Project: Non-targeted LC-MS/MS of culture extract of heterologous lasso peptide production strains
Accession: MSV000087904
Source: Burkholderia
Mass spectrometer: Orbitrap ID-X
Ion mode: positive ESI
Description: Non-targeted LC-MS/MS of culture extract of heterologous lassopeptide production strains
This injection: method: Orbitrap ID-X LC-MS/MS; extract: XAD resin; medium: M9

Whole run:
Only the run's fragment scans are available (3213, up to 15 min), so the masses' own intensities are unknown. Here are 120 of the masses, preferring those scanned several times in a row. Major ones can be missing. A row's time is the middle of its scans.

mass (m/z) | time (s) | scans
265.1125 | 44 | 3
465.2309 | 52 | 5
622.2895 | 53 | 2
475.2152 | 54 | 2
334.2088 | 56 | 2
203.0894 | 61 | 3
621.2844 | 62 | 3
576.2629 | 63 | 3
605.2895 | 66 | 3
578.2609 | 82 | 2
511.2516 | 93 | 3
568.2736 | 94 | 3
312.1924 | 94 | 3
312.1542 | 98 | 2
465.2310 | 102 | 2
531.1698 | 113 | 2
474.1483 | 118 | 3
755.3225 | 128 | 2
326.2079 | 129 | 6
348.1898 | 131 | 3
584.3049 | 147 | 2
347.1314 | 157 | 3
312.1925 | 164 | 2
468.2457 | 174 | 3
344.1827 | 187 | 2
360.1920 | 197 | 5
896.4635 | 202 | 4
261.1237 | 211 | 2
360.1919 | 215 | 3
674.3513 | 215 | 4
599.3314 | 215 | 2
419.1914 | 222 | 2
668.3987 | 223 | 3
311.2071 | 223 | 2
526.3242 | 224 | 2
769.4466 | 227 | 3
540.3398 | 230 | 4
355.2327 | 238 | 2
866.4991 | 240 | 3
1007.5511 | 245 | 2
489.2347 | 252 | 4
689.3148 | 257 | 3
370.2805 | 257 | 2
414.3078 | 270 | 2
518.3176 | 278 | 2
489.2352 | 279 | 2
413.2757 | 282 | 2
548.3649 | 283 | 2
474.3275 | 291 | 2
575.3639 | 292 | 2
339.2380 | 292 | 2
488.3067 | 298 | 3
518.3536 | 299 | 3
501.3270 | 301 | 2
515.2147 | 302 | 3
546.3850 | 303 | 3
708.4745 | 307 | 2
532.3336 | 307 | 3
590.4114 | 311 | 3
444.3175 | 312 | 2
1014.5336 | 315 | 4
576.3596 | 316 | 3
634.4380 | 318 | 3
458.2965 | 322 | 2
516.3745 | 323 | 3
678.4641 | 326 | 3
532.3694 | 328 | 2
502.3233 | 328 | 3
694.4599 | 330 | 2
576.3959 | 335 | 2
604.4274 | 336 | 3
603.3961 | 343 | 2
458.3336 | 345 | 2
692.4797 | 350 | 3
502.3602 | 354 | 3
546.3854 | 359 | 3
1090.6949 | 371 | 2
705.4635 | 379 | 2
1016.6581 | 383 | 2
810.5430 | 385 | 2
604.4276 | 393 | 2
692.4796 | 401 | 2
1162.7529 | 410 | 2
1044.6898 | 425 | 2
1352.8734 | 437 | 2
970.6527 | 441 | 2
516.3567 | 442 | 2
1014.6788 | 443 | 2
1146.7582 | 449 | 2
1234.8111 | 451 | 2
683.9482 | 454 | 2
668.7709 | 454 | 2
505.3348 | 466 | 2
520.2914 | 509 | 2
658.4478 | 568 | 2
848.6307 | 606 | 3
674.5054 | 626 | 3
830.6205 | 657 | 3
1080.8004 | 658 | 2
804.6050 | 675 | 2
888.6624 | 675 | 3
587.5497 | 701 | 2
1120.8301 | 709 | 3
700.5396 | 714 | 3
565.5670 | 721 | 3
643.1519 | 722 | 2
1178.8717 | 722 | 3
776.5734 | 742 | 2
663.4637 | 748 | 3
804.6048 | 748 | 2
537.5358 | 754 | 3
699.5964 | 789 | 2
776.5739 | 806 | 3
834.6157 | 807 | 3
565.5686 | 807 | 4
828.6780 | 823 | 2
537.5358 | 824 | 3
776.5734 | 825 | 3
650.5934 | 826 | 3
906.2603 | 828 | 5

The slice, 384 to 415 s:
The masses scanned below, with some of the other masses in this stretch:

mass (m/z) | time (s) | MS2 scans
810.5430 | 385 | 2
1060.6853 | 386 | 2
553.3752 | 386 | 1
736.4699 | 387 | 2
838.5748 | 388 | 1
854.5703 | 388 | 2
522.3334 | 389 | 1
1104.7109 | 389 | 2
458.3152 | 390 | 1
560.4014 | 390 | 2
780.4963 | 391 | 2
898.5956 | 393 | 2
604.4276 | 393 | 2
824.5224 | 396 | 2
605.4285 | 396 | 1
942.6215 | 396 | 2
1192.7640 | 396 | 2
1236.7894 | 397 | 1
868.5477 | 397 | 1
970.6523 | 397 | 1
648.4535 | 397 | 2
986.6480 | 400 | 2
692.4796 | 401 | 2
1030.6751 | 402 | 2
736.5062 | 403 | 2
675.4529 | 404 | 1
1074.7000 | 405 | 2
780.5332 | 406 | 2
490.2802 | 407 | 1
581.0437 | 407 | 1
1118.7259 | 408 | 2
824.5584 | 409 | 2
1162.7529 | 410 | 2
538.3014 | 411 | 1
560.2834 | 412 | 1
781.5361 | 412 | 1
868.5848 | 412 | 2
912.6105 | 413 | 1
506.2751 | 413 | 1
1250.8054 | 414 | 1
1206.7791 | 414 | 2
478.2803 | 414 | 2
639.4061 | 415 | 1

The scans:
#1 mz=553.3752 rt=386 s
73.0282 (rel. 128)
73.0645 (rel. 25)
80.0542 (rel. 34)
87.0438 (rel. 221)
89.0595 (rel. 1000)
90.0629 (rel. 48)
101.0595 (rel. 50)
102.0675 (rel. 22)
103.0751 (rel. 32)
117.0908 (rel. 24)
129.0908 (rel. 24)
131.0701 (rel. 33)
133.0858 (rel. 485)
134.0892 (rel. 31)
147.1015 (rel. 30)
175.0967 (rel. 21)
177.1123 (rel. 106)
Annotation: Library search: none. Ranked ion formulas (unconfirmed): C31H53O8+, score 0.73. If C31H53O8+: fragment formulas: 101.0595 C5H9O2+, 87.0438 C4H7O2+, 73.0282 C3H5O2+.

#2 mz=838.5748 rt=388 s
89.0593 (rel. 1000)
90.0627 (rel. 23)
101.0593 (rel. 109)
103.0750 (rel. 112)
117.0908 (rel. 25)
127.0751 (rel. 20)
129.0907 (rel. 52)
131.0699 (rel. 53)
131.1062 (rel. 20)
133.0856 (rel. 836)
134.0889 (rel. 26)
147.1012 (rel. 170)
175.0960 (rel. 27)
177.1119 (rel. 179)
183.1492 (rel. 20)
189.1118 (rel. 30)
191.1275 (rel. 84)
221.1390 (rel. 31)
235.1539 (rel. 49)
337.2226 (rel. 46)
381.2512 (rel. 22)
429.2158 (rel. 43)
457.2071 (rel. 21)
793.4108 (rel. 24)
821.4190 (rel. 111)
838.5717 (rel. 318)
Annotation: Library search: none. Formula: undetermined. By mass alone: 147.1012 C7H15O3+, 131.0699 C6H11O3+, 129.0907 C7H13O2+, 103.0750 C5H11O2+, 101.0593 C5H9O2+, 89.0593 C4H9O2+. Often a marker: 89.0593 (polyethylene glycol unit); isomers are possible.

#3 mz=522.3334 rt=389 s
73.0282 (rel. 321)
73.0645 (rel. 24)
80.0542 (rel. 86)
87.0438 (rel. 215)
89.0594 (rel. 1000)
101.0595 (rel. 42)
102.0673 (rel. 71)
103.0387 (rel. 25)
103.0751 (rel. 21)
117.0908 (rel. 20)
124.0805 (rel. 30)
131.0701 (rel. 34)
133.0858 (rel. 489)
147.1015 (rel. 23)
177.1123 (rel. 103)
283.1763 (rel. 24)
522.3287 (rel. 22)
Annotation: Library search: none. Formula: undetermined. By mass alone: 89.0594 C4H9O2+, 87.0438 C4H7O2+, 73.0282 C3H5O2+. Often a marker: 89.0594 (polyethylene glycol unit); isomers are possible.

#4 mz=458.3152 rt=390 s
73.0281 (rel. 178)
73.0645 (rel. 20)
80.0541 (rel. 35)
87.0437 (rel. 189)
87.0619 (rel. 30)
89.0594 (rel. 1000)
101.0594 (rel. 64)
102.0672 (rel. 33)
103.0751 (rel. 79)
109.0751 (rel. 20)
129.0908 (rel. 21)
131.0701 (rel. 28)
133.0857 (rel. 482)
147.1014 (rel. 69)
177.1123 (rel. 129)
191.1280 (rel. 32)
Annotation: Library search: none. Formula: undetermined. By mass alone: 147.1014 C7H15O3+, 103.0751 C5H11O2+, 101.0594 C5H9O2+, 89.0594 C4H9O2+, 87.0437 C4H7O2+, 73.0281 C3H5O2+. Often a marker: 89.0594 (polyethylene glycol unit); isomers are possible.

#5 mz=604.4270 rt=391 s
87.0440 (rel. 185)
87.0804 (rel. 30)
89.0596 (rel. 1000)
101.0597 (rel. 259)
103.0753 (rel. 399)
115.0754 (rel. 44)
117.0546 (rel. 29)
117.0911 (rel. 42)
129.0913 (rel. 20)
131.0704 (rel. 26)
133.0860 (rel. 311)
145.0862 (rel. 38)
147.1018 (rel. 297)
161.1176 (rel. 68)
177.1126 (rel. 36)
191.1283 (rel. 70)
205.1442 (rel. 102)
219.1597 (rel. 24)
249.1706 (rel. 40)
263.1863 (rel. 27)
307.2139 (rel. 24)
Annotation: Ion C28H62NO12+, likely [M+NH4]+ of C28H58O12; structure open. (p = 0.94). Likely class: Organooxygen compounds.
Annotated peaks:
m/z 87.0440 C4H7O2+
m/z 89.0596 C4H9O2+
m/z 101.0597 C5H9O2+
m/z 103.0753 C5H11O2+
m/z 115.0754 C6H11O2+
m/z 117.0911 C6H13O2+
m/z 147.1018 C7H15O3+
m/z 161.1176 C8H17O3+
m/z 191.1283 C9H19O4+
m/z 205.1442 C10H21O4+
m/z 249.1706 C12H25O5+

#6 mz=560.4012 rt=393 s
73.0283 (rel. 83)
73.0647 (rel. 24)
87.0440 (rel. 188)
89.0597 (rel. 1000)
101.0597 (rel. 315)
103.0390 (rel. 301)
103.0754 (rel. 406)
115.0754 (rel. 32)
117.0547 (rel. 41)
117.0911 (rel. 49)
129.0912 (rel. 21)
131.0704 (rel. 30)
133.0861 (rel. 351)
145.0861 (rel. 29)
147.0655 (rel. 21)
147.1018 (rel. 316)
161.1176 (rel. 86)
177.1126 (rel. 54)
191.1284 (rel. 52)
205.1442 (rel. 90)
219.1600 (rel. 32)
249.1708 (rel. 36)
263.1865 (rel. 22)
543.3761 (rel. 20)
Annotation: Ion C26H58NO11+, likely [M+NH4]+ of C26H54O11; structure open. (p = 0.95). Likely class: Organooxygen compounds.
Annotated peaks:
m/z 73.0283 C3H5O2+
m/z 87.0440 C4H7O2+
m/z 89.0597 C4H9O2+
m/z 101.0597 C5H9O2+
m/z 103.0390 C4H7O3+
m/z 103.0754 C5H11O2+
m/z 117.0547 C5H9O3+
m/z 117.0911 C6H13O2+
m/z 147.1018 C7H15O3+
m/z 161.1176 C8H17O3+
m/z 191.1284 C9H19O4+
m/z 205.1442 C10H21O4+

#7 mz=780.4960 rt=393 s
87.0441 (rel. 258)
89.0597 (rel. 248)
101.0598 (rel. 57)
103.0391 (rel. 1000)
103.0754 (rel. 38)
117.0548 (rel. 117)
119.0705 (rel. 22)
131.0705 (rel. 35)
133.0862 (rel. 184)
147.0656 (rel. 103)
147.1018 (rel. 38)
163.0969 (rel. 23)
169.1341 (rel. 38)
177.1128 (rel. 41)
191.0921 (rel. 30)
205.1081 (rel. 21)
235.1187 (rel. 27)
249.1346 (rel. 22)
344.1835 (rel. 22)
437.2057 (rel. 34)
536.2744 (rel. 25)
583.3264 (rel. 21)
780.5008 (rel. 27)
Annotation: Ion C35H74NO17+, likely [M+NH4]+ of C35H70O17; structure open. (p = 0.95).
Annotated peaks:
m/z 87.0441 C4H7O2+
m/z 89.0597 C4H9O2+
m/z 101.0598 C5H9O2+
m/z 103.0391 C4H7O3+
m/z 117.0548 C5H9O3+
m/z 147.0656 C6H11O4+
m/z 780.5008 C35H74NO17+ (precursor)
Ranked candidates for C35H70O17 [M+NH4]+:
COCCOCCOCCOCCOCCOCCOCCOCCOCCOCCOCCOCCOCCOCCOCC(=O)OC(C)(C)C, p=34%
CC(C)(C)OC(=O)CCOCCOCCOCCOCCOCCOCCOCCOCCOCCOCCOCCOCCOCCOCCO, p=4%
none of these, p=62%

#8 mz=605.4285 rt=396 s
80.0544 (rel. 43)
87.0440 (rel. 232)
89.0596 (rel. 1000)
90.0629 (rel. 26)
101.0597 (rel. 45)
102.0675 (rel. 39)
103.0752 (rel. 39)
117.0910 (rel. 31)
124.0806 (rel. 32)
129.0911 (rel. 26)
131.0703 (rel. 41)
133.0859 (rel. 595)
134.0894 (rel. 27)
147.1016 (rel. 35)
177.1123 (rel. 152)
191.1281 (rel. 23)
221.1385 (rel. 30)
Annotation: Ion formula probably C28H62NO12+. What was isolated is the M+1 isotope of that ion. (p = 0.74)

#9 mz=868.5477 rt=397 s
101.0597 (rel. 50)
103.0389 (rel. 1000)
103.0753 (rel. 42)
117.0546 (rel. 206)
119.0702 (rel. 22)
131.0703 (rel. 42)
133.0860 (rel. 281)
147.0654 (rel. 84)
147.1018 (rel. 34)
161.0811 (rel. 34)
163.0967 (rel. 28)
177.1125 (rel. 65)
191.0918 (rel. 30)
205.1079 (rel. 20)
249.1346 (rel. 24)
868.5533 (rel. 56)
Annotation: Ion C39H82NO19+, likely [M+NH4]+ of C39H78O19; structure open. (p = 0.88). Likely class: Carboxylic acids and derivatives.
Annotated peaks:
m/z 101.0597 C5H9O2+
m/z 103.0389 C4H7O3+
m/z 103.0753 C5H11O2+
m/z 117.0546 C5H9O3+
m/z 131.0703 C6H11O3+
m/z 147.0654 C6H11O4+
m/z 868.5533 C39H82NO19+ (precursor)
Ranked candidates for C39H78O19 [M+NH4]+:
COCCOCCOCCOCCOCCOCCOCCOCCOCCOCCOCCOCCOCCOCCOCCOCCOCC(=O)OC(C)(C)C, p=10%
CC(C)(C)OC(=O)CCOCCOCCOCCOCCOCCOCCOCCOCCOCCOCCOCCOCCOCCOCCOCCOCCO, p=9%
none of these, p=81%

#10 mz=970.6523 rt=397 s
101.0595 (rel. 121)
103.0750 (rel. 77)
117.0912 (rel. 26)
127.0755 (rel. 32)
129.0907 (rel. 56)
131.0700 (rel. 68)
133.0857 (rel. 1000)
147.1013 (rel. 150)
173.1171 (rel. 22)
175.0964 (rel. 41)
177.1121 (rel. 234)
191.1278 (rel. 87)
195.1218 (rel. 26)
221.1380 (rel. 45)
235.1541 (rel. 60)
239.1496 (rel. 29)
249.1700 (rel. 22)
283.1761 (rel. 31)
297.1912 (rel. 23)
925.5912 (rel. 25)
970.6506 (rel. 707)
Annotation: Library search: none. Formula: undetermined. By mass alone: 147.1013 C7H15O3+, 131.0700 C6H11O3+, 129.0907 C7H13O2+, 103.0750 C5H11O2+, 101.0595 C5H9O2+.

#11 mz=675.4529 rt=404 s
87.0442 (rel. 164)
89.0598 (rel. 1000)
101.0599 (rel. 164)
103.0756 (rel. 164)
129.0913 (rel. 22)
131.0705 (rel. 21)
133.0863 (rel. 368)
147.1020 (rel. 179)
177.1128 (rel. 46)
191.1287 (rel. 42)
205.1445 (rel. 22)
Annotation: Ion formula probably C32H67O14+. Another ion of the same compound would help confirm this. (p = 0.82).
Annotated peaks:
m/z 87.0442 C4H7O2+
m/z 89.0598 C4H9O2+
m/z 101.0599 C5H9O2+
m/z 103.0756 C5H11O2+
m/z 147.1020 C7H15O3+
m/z 191.1287 C9H19O4+

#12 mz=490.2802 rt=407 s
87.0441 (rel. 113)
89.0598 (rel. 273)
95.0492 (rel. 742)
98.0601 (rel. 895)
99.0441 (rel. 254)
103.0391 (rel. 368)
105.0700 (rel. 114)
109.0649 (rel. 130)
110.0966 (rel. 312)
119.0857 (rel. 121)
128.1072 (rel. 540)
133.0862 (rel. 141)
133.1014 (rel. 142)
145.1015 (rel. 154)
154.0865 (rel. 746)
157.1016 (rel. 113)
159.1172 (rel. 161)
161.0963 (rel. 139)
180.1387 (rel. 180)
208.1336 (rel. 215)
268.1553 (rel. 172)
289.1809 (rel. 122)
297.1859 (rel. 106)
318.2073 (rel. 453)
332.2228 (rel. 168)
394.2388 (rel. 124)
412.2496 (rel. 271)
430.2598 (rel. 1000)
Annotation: Ion formula C27H40NO7+; adduct and structure open. (p = 1.00).
Annotated peaks:
m/z 87.0441 C4H7O2+
m/z 95.0492 C6H7O+
m/z 98.0601 C5H8NO+
m/z 99.0441 C5H7O2+
m/z 103.0391 C4H7O3+
m/z 105.0700 C8H9+
m/z 109.0649 C7H9O+
m/z 110.0966 C7H12N+
m/z 119.0857 C9H11+
m/z 128.1072 C7H14NO+
m/z 145.1015 C11H13+
m/z 154.0865 C8H12NO2+
m/z 157.1016 C12H13+
m/z 159.1172 C12H15+
m/z 161.0963 C11H13O+
m/z 180.1387 C11H18NO+
m/z 208.1336 C12H18NO2+
m/z 268.1553 C14H22NO4+
m/z 297.1859 C20H25O2+
m/z 318.2073 C19H28NO3+
m/z 332.2228 C20H30NO3+
m/z 394.2388 C25H32NO3+
m/z 412.2496 C25H34NO4+ loss of C2H6O3
m/z 430.2598 C25H36NO5+ loss of C2H4O2

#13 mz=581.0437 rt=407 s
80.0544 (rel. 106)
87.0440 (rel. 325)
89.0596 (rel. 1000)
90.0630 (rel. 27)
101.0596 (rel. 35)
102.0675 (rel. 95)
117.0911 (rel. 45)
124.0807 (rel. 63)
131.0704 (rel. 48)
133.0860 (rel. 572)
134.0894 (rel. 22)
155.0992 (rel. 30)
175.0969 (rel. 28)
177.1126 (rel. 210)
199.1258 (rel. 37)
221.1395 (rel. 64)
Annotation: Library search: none. Formula: undetermined. By mass alone: 89.0596 C4H9O2+, 87.0440 C4H7O2+. Often a marker: 89.0596 (polyethylene glycol unit); isomers are possible.

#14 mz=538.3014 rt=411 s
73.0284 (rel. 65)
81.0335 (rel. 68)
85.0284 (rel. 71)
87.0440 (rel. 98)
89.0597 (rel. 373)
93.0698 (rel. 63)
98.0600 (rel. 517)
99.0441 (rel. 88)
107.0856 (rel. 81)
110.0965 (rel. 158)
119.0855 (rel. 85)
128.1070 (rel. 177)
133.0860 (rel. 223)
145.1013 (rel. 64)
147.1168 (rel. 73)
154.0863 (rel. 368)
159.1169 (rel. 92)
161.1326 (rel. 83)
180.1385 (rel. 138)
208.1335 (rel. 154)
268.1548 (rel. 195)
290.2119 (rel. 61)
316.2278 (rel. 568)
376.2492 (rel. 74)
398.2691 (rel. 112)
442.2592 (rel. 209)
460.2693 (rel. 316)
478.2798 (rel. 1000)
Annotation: Ion formula C28H44NO9+; adduct and structure open. (p = 1.00).
Annotated peaks:
m/z 73.0284 C3H5O2+
m/z 81.0335 C5H5O+
m/z 85.0284 C4H5O2+
m/z 87.0440 C4H7O2+
m/z 89.0597 C4H9O2+
m/z 93.0698 C7H9+
m/z 98.0600 C5H8NO+
m/z 99.0441 C5H7O2+
m/z 107.0856 C8H11+
m/z 110.0965 C7H12N+
m/z 119.0855 C9H11+
m/z 128.1070 C7H14NO+
m/z 145.1013 C11H13+
m/z 147.1168 C11H15+
m/z 154.0863 C8H12NO2+
m/z 159.1169 C12H15+
m/z 161.1326 C12H17+
m/z 180.1385 C11H18NO+
m/z 208.1335 C12H18NO2+
m/z 268.1548 C14H22NO4+
m/z 290.2119 C18H28NO2+
m/z 316.2278 C20H30NO2+
m/z 376.2492 C22H34NO4+
m/z 398.2691 C25H36NO3+
m/z 442.2592 C26H36NO5+
m/z 460.2693 C26H38NO6+ loss of C2H6O3
m/z 478.2798 C26H40NO7+ loss of C2H4O2

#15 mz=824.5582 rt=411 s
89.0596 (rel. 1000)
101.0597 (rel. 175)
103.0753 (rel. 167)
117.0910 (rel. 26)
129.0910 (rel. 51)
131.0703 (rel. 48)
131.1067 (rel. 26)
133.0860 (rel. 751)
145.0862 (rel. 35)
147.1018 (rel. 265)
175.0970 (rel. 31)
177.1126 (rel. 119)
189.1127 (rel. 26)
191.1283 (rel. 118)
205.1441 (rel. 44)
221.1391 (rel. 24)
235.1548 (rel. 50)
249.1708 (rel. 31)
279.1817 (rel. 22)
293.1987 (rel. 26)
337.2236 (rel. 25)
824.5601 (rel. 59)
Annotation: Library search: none. Formula: undetermined. By mass alone: 147.1018 C7H15O3+, 129.0910 C7H13O2+, 103.0753 C5H11O2+, 101.0597 C5H9O2+, 89.0596 C4H9O2+. Often a marker: 89.0596 (polyethylene glycol unit); isomers are possible.

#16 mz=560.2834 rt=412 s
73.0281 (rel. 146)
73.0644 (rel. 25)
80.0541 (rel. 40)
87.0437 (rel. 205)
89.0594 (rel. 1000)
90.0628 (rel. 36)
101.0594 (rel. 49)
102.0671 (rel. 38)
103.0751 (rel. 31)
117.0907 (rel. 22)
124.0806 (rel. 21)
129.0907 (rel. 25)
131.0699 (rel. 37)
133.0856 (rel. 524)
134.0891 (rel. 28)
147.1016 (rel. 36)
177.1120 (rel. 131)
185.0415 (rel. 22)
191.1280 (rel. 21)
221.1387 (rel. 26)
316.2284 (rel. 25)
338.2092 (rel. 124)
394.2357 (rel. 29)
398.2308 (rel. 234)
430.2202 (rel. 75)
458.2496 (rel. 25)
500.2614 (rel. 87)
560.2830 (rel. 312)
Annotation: Ion C28H43NNaO9+, likely [M+Na]+ of C28H43NO9; structure open. A better scan would help confirm this. (p = 0.92).
Annotated peaks:
m/z 73.0281 C3H5O2+
m/z 87.0437 C4H7O2+
m/z 89.0594 C4H9O2+
m/z 101.0594 C5H9O2+
m/z 338.2092 C20H29NNaO2+
m/z 398.2308 C22H33NNaO4+
m/z 430.2202 C22H33NNaO6+
m/z 500.2614 C26H39NNaO7+ loss of C2H4O2
m/z 560.2830 C28H43NNaO9+ (precursor)
Ranked candidates for C28H43NO9 [M+Na]+:
CC(=O)OC(C)C=CC(=O)NC1CC(C)C(CC=C(C)C=CC2CC(O)(CO)CC(CC(=O)O)O2)OC1C (in silico), p=11%
CC(=O)OC(C)C=CC(=O)NC1CC(C)C(CC=C(C)C=CC2CC(C)(O)CC(O)(CC(=O)O)O2)OC1C, p=8%
COC(=O)CC1CC(O)C(O)C(C=CC(C)=CCC2OC(C)C(NC(=O)C=CC(C)OC(C)=O)CC2C)O1, p=3%
none of these, p=78%

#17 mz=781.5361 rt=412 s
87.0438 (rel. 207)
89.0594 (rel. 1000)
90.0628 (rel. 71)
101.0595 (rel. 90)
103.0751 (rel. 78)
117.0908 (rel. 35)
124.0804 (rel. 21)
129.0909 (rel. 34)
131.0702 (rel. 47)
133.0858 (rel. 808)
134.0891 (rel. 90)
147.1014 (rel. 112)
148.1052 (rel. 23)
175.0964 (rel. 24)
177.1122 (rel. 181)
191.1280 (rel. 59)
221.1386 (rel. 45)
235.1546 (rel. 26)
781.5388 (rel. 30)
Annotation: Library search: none. Formula: undetermined. By mass alone: 147.1014 C7H15O3+, 103.0751 C5H11O2+, 101.0595 C5H9O2+, 89.0594 C4H9O2+, 87.0438 C4H7O2+. Often a marker: 89.0594 (polyethylene glycol unit); isomers are possible.

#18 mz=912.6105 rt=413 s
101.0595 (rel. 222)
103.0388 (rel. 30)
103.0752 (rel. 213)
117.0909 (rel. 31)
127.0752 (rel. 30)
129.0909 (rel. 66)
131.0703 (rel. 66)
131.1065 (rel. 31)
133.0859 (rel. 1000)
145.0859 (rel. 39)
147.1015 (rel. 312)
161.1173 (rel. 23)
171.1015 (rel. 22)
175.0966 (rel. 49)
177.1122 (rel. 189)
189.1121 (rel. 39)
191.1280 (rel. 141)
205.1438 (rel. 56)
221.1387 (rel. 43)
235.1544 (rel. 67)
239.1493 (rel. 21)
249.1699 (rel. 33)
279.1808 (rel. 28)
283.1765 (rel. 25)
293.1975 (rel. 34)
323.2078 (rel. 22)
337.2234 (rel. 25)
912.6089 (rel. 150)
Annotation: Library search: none. Formula: undetermined. By mass alone: 147.1015 C7H15O3+, 131.0703 C6H11O3+, 129.0909 C7H13O2+, 103.0752 C5H11O2+, 101.0595 C5H9O2+.

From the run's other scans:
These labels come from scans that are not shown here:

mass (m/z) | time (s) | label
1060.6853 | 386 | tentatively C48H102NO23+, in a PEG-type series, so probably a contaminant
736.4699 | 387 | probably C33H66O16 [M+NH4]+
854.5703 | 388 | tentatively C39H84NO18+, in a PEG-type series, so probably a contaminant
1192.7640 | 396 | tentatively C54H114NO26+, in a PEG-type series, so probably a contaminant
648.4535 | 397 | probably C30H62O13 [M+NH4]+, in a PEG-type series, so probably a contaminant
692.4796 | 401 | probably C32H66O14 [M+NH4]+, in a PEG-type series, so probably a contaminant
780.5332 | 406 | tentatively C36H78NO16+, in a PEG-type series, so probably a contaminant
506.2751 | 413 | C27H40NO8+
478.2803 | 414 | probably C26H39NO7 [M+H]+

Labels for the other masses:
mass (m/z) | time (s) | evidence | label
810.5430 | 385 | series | probably an ethoxylated polymer, one of a series with steps of C2H4O
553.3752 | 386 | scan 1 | not assigned
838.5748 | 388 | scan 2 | not assigned
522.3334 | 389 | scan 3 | not assigned
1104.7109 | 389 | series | probably an ethoxylated polymer, one of a series with steps of C2H4O
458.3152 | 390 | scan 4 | not assigned
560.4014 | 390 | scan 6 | probably C26H54O11 [M+NH4]+, in a PEG-type series, so probably a contaminant
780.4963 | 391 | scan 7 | probably C35H70O17 [M+NH4]+
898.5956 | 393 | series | probably an ethoxylated polymer, one of a series with steps of C2H4O
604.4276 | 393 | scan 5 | probably C28H58O12 [M+NH4]+, in a PEG-type series, so probably a contaminant
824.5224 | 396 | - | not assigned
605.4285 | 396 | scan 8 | perhaps an isotope peak of C28H62NO12+
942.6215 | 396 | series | probably an ethoxylated polymer, one of a series with steps of C2H4O
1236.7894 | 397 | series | probably an ethoxylated polymer, one of a series with steps of C2H4O
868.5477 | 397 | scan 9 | probably C39H78O19 [M+NH4]+
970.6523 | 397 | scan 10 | not assigned
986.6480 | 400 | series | probably an ethoxylated polymer, one of a series with steps of C2H4O
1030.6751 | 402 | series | probably an ethoxylated polymer, one of a series with steps of C2H4O
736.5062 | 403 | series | probably an ethoxylated polymer, one of a series with steps of C2H4O
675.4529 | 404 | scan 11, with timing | probably [M+H]+ of the molecule that gives 692.4796 (C32H66O14), in a PEG-type series, so probably a contaminant
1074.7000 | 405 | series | probably an ethoxylated polymer, one of a series with steps of C2H4O
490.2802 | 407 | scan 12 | C27H40NO7+
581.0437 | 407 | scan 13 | not assigned
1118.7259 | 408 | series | probably an ethoxylated polymer, one of a series with steps of C2H4O
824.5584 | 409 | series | probably an ethoxylated polymer, one of a series with steps of C2H4O
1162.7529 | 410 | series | probably an ethoxylated polymer, one of a series with steps of C2H4O
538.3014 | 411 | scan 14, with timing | probably [M+H]+ of the molecule that gives 560.2834 (C28H43NO9)
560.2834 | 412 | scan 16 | probably C28H43NO9 [M+Na]+
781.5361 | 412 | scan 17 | not assigned
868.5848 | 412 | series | probably an ethoxylated polymer, one of a series with steps of C2H4O
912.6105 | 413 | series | probably an ethoxylated polymer, one of a series with steps of C2H4O
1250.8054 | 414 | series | probably an ethoxylated polymer, one of a series with steps of C2H4O
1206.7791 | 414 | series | probably an ethoxylated polymer, one of a series with steps of C2H4O
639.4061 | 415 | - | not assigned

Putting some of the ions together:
- At 401 s, 2 masses probably come from one molecule, C32H66O14, in a PEG-type series, so probably a contaminant: 692.4796 [M+NH4]+ and 675.4529 [M+H]+.
- At 412 s, 2 masses probably come from one molecule, C28H43NO9: 560.2834 [M+Na]+ and 538.3014 [M+H]+.